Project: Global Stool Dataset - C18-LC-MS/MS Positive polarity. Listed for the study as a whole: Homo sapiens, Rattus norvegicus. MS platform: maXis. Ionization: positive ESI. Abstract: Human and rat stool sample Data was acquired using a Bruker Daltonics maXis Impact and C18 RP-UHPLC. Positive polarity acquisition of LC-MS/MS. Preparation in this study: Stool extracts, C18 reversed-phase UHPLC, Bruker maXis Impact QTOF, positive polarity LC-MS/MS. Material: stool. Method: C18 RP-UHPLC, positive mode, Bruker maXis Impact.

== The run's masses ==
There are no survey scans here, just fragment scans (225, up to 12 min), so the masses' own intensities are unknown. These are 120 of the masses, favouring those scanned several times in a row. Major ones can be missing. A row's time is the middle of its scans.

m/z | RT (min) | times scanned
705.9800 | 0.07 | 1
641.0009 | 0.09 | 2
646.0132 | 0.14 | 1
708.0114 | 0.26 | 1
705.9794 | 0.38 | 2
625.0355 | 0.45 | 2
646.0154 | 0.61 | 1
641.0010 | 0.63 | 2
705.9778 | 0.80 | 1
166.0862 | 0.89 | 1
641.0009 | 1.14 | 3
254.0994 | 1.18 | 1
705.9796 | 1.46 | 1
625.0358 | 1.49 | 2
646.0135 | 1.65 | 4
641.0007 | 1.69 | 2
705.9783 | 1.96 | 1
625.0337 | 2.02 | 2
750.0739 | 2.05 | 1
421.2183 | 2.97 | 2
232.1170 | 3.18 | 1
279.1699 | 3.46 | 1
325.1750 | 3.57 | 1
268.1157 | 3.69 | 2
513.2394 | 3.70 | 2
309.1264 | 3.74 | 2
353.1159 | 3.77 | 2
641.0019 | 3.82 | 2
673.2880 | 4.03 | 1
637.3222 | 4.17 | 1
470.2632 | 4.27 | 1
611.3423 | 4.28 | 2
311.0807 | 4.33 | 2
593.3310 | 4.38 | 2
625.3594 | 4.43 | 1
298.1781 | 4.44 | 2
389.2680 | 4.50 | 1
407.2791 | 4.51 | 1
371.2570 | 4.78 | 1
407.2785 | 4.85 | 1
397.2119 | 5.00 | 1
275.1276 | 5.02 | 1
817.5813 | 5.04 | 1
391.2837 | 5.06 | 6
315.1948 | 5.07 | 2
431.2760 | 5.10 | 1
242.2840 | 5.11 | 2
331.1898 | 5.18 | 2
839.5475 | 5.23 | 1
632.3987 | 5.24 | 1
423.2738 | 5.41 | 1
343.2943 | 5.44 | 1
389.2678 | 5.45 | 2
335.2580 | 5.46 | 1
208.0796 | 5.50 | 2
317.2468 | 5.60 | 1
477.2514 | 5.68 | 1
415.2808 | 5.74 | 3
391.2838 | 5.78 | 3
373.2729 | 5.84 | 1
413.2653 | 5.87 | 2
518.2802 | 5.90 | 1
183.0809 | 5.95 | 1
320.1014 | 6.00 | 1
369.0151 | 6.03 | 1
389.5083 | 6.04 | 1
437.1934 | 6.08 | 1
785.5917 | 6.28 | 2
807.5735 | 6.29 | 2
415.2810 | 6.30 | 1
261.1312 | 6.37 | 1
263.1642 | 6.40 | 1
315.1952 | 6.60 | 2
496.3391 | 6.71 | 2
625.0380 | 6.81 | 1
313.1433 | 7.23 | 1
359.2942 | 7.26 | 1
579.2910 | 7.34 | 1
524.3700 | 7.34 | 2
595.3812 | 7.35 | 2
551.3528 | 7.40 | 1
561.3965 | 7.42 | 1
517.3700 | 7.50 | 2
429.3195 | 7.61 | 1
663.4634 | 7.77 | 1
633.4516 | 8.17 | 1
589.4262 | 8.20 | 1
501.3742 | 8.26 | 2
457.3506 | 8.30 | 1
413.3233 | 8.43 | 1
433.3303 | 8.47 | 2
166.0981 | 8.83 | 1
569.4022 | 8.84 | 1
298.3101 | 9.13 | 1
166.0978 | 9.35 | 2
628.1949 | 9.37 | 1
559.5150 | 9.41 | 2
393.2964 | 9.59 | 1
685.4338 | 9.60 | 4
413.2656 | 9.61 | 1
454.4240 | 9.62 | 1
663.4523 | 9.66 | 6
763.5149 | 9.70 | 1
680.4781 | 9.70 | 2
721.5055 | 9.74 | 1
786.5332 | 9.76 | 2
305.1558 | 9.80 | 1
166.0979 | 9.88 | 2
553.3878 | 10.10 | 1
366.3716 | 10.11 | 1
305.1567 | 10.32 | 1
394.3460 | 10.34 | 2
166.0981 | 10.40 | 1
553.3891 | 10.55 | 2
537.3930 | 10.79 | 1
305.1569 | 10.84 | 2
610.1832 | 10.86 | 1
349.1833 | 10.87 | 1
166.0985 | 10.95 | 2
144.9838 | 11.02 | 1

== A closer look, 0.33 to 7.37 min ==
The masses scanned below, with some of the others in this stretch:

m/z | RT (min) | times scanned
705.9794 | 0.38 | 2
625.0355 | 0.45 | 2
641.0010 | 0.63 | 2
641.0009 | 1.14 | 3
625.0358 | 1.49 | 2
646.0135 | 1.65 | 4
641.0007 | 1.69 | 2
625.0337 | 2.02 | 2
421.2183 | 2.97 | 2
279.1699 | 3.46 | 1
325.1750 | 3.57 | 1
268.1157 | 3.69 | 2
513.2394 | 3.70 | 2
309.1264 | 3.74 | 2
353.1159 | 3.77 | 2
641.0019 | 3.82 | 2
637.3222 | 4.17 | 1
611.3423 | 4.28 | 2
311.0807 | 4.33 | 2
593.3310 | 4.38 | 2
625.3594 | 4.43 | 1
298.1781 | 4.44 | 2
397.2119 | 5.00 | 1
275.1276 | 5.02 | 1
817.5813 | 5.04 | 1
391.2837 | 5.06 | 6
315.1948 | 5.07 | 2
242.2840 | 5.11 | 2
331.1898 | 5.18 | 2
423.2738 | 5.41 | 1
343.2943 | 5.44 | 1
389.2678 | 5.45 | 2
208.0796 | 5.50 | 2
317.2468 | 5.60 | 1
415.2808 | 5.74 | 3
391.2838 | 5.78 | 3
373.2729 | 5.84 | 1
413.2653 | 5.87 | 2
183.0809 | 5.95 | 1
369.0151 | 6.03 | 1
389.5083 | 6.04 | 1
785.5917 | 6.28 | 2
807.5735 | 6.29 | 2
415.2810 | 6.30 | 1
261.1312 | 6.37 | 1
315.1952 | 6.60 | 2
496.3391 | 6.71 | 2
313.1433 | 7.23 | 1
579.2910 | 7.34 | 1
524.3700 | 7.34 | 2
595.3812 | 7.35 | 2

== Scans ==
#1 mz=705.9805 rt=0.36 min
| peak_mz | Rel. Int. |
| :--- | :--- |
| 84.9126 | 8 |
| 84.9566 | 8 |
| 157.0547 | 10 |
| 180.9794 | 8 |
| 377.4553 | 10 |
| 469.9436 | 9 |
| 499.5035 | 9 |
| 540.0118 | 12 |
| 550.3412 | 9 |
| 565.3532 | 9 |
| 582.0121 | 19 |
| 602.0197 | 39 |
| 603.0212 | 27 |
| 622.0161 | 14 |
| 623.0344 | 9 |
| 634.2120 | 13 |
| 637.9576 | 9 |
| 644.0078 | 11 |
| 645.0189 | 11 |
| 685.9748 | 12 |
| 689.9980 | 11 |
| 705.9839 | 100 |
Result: Mass differences fit HF to 685.9748. No confident formula. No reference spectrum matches.

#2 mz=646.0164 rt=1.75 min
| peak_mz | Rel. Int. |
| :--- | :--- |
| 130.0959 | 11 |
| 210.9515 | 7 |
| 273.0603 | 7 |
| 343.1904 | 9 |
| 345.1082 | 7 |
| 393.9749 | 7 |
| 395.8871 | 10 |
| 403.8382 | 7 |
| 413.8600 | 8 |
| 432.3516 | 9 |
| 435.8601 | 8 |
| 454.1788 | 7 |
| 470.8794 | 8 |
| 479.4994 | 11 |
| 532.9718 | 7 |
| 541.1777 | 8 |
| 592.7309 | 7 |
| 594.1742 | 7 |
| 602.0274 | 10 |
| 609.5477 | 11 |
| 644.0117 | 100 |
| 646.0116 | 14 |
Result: Mass differences fit CO2 to 602.0274. Low-mass fragments fit 130.0959 C5H12N3O+. No confident formula. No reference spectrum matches.

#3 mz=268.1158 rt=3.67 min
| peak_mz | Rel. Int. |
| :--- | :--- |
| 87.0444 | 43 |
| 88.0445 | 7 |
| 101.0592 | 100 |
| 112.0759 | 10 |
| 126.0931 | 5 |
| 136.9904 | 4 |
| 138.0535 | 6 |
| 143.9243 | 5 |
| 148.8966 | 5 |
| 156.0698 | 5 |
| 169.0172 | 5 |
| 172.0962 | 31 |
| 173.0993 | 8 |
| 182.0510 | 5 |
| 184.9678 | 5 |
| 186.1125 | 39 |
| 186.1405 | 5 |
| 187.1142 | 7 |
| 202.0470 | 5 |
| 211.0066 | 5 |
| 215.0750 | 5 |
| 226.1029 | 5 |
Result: Tentative composition C11H19NNaO5+. Another ion of the same compound would help confirm this.

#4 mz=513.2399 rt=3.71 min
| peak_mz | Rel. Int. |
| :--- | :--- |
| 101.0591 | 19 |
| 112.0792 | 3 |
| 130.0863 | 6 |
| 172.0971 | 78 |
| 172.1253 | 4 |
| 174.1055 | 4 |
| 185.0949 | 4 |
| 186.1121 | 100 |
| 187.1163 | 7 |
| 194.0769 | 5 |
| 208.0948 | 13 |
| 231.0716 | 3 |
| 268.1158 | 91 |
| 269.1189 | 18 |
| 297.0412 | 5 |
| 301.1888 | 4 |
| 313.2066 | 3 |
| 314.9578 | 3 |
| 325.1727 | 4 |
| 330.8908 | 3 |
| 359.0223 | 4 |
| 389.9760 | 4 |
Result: Assigned product ions: 186.1121 C9H16NO3+, 172.0971 C8H14NO3+. Tentative composition C22H38N2NaO10+.

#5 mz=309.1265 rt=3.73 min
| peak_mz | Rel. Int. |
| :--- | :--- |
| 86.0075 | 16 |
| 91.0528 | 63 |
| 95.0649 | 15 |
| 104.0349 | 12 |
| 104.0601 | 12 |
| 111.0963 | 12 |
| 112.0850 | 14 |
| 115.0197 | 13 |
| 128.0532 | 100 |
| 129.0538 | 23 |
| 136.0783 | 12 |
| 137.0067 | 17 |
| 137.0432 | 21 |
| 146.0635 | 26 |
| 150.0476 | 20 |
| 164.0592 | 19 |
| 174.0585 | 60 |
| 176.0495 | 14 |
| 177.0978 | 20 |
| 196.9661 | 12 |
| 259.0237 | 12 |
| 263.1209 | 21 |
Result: Mass differences fit CH2O2 to 263.1209. Assigned ions: 263.1209 C14H19N2OS+, 174.0585 C7H12NO2S+, 146.0635 C6H12NOS+, 128.0532 C6H10NS+, 115.0197 C5H7OS+, 91.0528 C7H7+. Likely benzylpenilloic acid, CC1(C)SC(CNC(=O)Cc2ccccc2)NC1C(=O)O (C15H20N2O3S, [M+H]+).
Chance of each structure for C15H20N2O3S [M+H]+: benzylpenilloic acid, CC1(C)SC(CNC(=O)Cc2ccccc2)NC1C(=O)O, p=0.70; none of these, p=0.30

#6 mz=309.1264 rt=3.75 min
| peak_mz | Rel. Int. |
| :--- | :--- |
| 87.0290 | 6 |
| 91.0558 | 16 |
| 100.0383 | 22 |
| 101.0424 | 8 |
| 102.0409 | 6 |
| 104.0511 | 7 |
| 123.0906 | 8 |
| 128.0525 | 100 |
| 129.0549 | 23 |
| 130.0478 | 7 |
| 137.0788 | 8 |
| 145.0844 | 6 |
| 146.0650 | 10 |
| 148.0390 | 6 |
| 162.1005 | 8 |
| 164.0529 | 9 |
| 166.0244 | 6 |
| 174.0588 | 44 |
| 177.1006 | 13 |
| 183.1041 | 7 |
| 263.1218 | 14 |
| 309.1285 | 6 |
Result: Mass differences fit CH2O2 to 263.1218. Fragment formulas: 263.1218 C14H19N2OS+, 174.0588 C7H12NO2S+, 128.0525 C6H10NS+, 100.0383 C4H6NO2+. Likely benzylpenilloic acid, CC1(C)SC(CNC(=O)Cc2ccccc2)NC1C(=O)O (C15H20N2O3S, [M+H]+).
Chance of each structure for C15H20N2O3S [M+H]+: benzylpenilloic acid, CC1(C)SC(CNC(=O)Cc2ccccc2)NC1C(=O)O, p=0.73; none of these, p=0.27

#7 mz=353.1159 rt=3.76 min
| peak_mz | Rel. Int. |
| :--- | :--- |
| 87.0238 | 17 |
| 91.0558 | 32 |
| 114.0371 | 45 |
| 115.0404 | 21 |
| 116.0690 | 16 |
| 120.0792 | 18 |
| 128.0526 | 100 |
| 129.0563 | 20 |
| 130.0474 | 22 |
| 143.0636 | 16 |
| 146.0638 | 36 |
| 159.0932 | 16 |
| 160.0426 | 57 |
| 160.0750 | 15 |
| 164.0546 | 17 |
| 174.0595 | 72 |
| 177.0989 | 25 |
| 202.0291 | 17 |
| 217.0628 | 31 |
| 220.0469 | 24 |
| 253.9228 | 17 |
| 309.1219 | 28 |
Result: Tentatively Benzylpenicilloic acid, CC1(C)SC(C(NC(=O)Cc2ccccc2)C(=O)O)NC1C(=O)O (C16H20N2O5S, [M+H]+). A better scan would help confirm this.
Chance of each structure for C16H20N2O5S [M+H]+: Benzylpenicilloic acid, CC1(C)SC(C(NC(=O)Cc2ccccc2)C(=O)O)NC1C(=O)O, p=0.64; CC1(C)C(C(=O)O)N2C(=O)C(NC(=O)Cc3ccccc3)C2[SH]1O, p=0.06; none of these, p=0.30

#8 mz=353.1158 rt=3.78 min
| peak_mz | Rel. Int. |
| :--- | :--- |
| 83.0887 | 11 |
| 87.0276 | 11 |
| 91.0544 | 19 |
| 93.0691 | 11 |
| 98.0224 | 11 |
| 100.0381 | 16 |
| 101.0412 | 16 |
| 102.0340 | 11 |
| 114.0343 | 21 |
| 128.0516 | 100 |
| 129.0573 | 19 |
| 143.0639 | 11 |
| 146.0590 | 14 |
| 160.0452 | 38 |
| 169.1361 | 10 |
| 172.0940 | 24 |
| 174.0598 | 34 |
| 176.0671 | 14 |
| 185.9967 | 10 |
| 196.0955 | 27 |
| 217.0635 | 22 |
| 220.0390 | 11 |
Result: Tentatively Benzylpenicilloic acid, CC1(C)SC(C(NC(=O)Cc2ccccc2)C(=O)O)NC1C(=O)O (C16H20N2O5S, [M+H]+). A better scan would help confirm this.
Chance of each structure for C16H20N2O5S [M+H]+: Benzylpenicilloic acid, CC1(C)SC(C(NC(=O)Cc2ccccc2)C(=O)O)NC1C(=O)O, p=0.64; CC1(C)C(C(=O)O)N2C(=O)C(NC(=O)Cc3ccccc3)C2[SH]1O, p=0.06; none of these, p=0.30

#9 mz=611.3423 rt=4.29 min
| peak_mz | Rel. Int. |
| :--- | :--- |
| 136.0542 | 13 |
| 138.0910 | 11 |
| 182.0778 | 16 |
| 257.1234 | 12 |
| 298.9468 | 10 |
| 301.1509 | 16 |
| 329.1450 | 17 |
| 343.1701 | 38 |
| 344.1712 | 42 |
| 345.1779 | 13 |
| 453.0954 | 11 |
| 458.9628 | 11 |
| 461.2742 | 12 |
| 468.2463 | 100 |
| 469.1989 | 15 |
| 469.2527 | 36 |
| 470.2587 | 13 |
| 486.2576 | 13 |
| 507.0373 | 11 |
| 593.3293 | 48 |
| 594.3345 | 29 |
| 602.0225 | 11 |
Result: Mass differences fit H2O to 593.3293. Ion C33H47N4O7+, likely [M+H]+ of C33H46N4O7; structure open. Likely class: Tetrapyrroles and derivatives. A better scan would help confirm this.
Chance of each structure for C33H46N4O7 [M+H]+: CCC1C(C=C2NC(Cc3[nH]c(CC4NC(=O)C(C(C)O)=C4C)c(C)c3CCC(=O)O)=C(CCC(=O)O)C2C)NC(=O)C1C, p=0.06; CC=C1C(O)NC(Cc2[nH]c(C=c3[nH]c(=C(O)C4NC(=O)C(C)C4CC)c(C)c3CCC(=O)O)c(CCC(=O)O)c2C)C1C, p=0.05; none of these, p=0.89

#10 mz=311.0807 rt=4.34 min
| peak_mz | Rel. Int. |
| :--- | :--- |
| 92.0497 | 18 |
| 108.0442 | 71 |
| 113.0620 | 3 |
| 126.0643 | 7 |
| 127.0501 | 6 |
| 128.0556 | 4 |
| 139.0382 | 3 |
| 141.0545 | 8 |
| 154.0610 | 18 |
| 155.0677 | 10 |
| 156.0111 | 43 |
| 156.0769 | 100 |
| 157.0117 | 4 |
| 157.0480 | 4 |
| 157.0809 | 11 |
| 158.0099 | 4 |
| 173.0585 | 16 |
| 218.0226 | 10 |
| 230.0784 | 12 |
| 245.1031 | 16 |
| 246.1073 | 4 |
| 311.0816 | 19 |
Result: Assigned ions: 245.1031 C12H13N4O2+, 156.0769 C6H10N3O2+, 156.0111 C6H6NO2S+, 154.0610 C6H8N3O2+, 108.0442 C6H6NO+, 92.0497 C6H6N+. Likely Sulfadimethoxine, COc1cc(NS(=O)(=O)c2ccc(N)cc2)nc(OC)n1 (C12H14N4O4S, [M+H]+). Likely class: Benzene and substituted derivatives.
Chance of each structure for C12H14N4O4S [M+H]+: Sulfadimethoxine, COc1cc(NS(=O)(=O)c2ccc(N)cc2)nc(OC)n1, p=0.77; sulphamoprine, COc1cc(OC)nc(NS(=O)(=O)c2ccc(N)cc2)n1, p=0.09; Sulfadoxine, COc1ncnc(NS(=O)(=O)c2ccc(N)cc2)c1OC, p=0.05; none of these, p=0.09

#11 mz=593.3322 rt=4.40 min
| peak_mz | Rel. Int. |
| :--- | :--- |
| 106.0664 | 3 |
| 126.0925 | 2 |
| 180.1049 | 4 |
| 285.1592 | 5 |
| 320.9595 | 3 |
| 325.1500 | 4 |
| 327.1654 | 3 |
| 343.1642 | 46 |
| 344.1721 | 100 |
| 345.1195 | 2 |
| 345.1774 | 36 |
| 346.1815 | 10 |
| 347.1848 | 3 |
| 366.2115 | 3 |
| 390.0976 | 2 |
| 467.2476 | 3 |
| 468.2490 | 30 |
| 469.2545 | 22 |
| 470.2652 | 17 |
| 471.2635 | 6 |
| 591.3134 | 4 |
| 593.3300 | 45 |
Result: Assigned product ions: 471.2635 C30H35N2O3+, 469.2545 C28H37O6+, 343.1642 C19H23N2O4+, 285.1592 C17H21N2O2+. Ion C33H45N4O6+, likely [M+H]+ of C33H44N4O6; structure open.
Chance of each structure for C33H44N4O6 [M+H]+: CCC1=C(C)C(=O)NC1CC1=NC(=Cc2[nH]c(CC3NC(=O)C(CC)C3C)c(C)c2CCC(=O)O)C(CCC(=O)O)=C1C (in silico), p=0.12; CCC=C(C)C(Cc1[nH]c(C=C2N=C(CC3NC(=O)C(C)=C3CC)C(C)=C2CCC(=O)O)c(CCC(=O)O)c1C)NC=O, p=0.04; none of these, p=0.84

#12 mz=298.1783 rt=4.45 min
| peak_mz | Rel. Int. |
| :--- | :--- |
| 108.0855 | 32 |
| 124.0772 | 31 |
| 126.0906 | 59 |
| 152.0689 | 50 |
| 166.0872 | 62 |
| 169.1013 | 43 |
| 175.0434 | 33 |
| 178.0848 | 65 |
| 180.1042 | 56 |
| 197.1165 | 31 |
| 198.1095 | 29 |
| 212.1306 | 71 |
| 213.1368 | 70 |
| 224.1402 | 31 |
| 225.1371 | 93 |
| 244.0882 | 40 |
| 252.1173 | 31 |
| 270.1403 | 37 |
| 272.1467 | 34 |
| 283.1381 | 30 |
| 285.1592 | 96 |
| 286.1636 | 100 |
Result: Low-mass fragments fit 169.1013 C13H13+. No confident formula. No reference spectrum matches.

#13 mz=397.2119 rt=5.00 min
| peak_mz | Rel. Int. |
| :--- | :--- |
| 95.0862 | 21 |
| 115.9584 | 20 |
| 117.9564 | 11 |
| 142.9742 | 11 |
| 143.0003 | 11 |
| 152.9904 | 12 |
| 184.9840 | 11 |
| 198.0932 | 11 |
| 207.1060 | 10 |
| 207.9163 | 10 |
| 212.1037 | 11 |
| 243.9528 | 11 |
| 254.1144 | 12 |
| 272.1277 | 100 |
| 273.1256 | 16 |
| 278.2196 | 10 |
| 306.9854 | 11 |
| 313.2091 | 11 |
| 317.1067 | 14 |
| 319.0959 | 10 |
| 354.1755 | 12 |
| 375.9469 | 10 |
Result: Fragments: 273.1256 C20H17O+, 272.1277 C16H18NO3+, 95.0862 C7H11+. Tentative composition C23H29N2O4+. Much of the strong signal is not assigned to this ion.

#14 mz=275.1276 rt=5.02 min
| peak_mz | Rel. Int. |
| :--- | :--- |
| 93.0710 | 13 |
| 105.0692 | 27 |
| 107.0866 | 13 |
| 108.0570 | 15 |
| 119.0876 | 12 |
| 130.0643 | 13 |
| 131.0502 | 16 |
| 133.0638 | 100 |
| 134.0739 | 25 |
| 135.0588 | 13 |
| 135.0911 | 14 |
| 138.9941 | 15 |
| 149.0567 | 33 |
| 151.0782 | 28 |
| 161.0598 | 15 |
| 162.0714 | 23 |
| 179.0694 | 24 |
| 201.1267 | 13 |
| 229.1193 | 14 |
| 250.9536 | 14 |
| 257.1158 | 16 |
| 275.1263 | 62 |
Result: Mass differences fit H2O to 257.1158, C2H2O3 to 201.1267. Fragment formulas: 179.0694 C10H11O3+, 133.0638 C9H9O+, 131.0502 C9H7O+, 105.0692 C8H9+. Ion C16H19O4+, likely [M+H]+ of C16H18O4; structure open.

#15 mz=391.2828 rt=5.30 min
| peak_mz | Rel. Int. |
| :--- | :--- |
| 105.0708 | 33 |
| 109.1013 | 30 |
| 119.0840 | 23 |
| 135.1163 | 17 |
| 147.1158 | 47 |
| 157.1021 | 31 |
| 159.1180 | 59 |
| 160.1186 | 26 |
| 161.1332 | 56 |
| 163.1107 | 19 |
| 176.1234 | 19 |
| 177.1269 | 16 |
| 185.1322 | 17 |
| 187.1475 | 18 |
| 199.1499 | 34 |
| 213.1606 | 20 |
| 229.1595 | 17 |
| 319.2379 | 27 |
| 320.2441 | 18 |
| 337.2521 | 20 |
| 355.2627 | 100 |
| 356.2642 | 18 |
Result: Mass differences fit 2 H2O to 355.2627, 3 H2O to 337.2521. Assigned ions: 355.2627 C24H35O2+, 161.1332 C12H17+, 147.1158 C11H15+, 105.0708 C8H9+. Ion C24H39O4+, likely [M+H]+ of C24H38O4; structure open.

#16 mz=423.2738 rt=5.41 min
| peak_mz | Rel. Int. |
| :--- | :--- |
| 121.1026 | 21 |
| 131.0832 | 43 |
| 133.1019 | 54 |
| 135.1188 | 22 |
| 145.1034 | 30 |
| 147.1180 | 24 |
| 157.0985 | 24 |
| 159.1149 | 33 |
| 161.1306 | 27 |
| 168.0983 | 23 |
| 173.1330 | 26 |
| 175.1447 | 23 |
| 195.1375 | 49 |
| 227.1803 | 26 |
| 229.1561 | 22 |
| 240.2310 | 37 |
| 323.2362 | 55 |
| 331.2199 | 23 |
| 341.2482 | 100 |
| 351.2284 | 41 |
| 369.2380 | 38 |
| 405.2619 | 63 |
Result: Mass differences fit H2O to 405.2619. Assigned ions: 405.2619 C24H37O5+, 341.2482 C23H33O2+, 323.2362 C23H31O+, 133.1019 C10H13+. Tentative composition C24H39O6+.

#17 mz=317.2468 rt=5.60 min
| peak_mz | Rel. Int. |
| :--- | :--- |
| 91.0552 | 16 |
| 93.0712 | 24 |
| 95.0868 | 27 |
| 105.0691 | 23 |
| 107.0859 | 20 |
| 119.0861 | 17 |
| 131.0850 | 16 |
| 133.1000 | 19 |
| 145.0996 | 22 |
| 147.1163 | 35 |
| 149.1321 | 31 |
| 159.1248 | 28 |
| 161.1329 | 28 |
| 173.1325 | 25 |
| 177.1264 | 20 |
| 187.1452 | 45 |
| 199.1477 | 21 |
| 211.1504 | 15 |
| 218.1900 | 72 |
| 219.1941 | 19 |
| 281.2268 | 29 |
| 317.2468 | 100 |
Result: Mass differences fit 2 H2O to 281.2268. Ion C21H33O2+, likely [M+H]+ of C21H32O2; structure open.

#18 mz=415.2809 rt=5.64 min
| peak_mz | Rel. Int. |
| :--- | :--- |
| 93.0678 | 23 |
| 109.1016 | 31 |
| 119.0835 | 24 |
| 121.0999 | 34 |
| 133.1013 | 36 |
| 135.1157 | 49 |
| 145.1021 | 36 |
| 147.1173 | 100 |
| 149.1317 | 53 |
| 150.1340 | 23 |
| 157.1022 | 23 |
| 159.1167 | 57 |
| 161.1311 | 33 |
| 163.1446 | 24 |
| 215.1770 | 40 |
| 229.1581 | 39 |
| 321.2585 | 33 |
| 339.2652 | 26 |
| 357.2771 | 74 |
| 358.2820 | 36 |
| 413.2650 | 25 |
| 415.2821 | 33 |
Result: Assigned product ions: 159.1167 C12H15+, 149.1317 C11H17+, 147.1173 C11H15+. Likely Deoxycholic acid, CC(CCC(=O)O)C1CCC2C3CCC4CC(O)CCC4(C)C3CC(O)C12C or a close isomer (C24H40O4, [M+Na]+). Likely class: Steroids and steroid derivatives.
Chance of each structure for C24H40O4 [M+Na]+: Deoxycholic acid, CC(CCC(=O)O)C1CCC2C3CCC4CC(O)CCC4(C)C3CC(O)C12C, p=0.48; 11beta,12beta-Dihydroxy-5beta-cholan-24-oic Acid, CC(CCC(=O)O)C1CCC2C3CCC4CCCCC4(C)C3C(O)C(O)C12C, p=0.10; Isodeoxycholic acid, CC(CCC(=O)O)C1CCC2C3C(O)CC4CCCCC4(C)C3CC(O)C12C, p=0.08; Avideoxycholic acid, CC(CCC(=O)O)C1C(O)CC2C3CCC4CC(O)CCC4(C)C3CCC21C, p=0.05; CC(CCC(=O)O)C1CCC2C3CCC4CC(O)CCC4(C)C3C(O)CC12C, p=0.05; none of these, p=0.24

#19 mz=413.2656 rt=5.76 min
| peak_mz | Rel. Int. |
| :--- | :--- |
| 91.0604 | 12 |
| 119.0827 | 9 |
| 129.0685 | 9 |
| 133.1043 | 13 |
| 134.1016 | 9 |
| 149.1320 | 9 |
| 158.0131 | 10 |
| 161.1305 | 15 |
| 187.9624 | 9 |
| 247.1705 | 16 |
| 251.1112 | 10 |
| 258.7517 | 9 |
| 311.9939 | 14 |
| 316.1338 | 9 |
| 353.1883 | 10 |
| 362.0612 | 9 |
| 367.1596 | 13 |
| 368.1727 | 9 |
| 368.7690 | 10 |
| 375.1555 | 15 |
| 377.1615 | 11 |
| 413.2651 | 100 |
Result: Ion formula C24H38NaO4+; adduct and structure open. A better scan would help confirm this.

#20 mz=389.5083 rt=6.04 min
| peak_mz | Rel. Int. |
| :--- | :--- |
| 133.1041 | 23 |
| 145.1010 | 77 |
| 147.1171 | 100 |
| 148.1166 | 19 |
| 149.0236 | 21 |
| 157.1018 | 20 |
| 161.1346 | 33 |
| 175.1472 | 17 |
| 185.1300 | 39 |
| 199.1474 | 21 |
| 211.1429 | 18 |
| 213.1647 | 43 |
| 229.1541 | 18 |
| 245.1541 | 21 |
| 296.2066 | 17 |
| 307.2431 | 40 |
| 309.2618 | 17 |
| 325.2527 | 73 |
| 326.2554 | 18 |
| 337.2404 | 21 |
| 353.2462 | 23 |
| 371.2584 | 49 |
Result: Low-mass fragments fit 157.1018 C12H13+, 147.1171 C11H15+, 145.1010 C11H13+. No confident formula. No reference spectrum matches.

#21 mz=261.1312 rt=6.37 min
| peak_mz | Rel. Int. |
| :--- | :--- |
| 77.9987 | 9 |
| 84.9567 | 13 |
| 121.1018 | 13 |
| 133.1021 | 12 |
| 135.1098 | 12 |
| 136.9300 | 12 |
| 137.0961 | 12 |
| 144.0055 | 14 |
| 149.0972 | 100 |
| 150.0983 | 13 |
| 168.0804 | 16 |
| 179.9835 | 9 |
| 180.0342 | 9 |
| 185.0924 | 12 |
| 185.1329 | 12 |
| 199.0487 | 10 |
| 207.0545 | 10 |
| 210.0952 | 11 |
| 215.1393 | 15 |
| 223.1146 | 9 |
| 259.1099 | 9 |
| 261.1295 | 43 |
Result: Low-mass fragments fit 133.1021 C10H13+, 121.1018 C9H13+. No confident formula. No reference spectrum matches.

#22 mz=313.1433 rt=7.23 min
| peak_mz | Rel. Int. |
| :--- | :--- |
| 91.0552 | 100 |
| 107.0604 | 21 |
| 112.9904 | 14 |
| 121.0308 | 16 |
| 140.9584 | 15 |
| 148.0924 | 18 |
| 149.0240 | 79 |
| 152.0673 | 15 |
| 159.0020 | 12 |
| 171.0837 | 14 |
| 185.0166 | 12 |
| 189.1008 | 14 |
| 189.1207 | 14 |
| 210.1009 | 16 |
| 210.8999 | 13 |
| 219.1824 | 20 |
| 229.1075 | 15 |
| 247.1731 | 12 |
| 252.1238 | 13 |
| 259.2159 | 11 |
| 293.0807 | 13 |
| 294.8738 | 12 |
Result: Peaks explained: 149.0240 C8H5O3+, 91.0552 C7H7+. Tentatively Benzyl butyl phthalate, CCCCOC(=O)c1ccccc1C(=O)OCc1ccccc1 or a related isomer (C19H20O4, [M+H]+). Much of the strong signal is not assigned to this ion.

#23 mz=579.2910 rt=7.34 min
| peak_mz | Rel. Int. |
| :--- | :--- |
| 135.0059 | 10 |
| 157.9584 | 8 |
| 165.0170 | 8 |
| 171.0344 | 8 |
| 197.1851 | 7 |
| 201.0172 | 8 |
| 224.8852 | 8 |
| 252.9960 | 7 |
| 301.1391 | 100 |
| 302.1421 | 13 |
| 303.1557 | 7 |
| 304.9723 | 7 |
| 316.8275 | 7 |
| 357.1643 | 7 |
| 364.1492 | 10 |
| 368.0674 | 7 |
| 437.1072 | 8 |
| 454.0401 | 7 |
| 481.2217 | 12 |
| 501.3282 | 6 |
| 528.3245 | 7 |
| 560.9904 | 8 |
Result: Tentative composition C32H44NaO8+. A better scan would help confirm this.

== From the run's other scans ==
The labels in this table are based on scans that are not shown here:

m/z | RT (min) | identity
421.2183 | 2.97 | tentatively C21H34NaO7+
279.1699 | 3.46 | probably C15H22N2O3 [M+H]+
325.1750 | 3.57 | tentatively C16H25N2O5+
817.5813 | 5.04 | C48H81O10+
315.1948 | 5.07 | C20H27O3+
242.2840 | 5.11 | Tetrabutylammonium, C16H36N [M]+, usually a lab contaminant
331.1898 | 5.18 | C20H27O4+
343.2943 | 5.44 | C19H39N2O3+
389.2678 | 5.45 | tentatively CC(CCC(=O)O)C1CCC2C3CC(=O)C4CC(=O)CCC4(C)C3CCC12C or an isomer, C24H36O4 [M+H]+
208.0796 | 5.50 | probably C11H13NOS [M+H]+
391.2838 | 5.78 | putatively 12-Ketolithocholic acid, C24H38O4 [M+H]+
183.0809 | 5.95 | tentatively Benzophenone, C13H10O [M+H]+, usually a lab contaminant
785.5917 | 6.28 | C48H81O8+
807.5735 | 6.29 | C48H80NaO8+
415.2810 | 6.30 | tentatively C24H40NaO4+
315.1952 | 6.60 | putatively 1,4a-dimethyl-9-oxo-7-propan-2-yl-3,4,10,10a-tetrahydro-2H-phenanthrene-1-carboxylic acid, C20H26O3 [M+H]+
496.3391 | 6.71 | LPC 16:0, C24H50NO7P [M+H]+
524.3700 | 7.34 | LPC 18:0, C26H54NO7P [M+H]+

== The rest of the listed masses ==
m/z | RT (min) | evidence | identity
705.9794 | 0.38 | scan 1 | unknown
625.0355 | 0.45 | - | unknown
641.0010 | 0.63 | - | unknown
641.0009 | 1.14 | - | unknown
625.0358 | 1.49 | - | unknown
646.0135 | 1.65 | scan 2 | unknown
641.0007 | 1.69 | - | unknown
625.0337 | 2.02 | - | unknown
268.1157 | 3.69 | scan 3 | tentatively C11H19NNaO5+
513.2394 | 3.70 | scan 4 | tentatively C22H38N2NaO10+
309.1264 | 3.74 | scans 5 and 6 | likely benzylpenilloic acid, C15H20N2O3S [M+H]+
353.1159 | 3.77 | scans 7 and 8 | tentatively Benzylpenicilloic acid, C16H20N2O5S [M+H]+
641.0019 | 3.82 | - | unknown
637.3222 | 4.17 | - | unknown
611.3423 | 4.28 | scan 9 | probably C33H46N4O7 [M+H]+
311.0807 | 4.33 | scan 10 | likely Sulfadimethoxine, C12H14N4O4S [M+H]+, often an added standard
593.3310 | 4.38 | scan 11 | probably C33H44N4O6 [M+H]+
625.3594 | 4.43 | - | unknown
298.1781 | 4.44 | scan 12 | unknown
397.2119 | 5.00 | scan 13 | tentatively C23H29N2O4+ (the spectrum may be mixed)
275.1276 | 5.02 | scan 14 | probably C16H18O4 [M+H]+
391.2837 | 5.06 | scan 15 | probably C24H38O4 [M+H]+
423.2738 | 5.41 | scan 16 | tentatively C24H39O6+
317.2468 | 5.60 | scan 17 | probably C21H32O2 [M+H]+
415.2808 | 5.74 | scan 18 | likely Deoxycholic acid or an isomer, C24H40O4 [M+Na]+
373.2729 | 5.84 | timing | probably [M+H-H2O]+ of the molecule that gives 391.2838 (putatively 12-Ketolithocholic acid)
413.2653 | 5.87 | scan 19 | probably C24H38NaO4+
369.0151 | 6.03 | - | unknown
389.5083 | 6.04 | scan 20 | unknown
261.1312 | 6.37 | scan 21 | unknown
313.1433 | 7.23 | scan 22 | tentatively Benzyl butyl phthalate or an isomer, C19H20O4 [M+H]+ (the spectrum may be mixed), usually a lab contaminant
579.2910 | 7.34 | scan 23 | tentatively C32H44NaO8+
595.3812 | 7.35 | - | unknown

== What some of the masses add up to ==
- At 5.78 min, 2 masses probably come from one molecule, putatively 12-Ketolithocholic acid (C24H38O4): 391.2838 [M+H]+ and 373.2729 [M+H-H2O]+.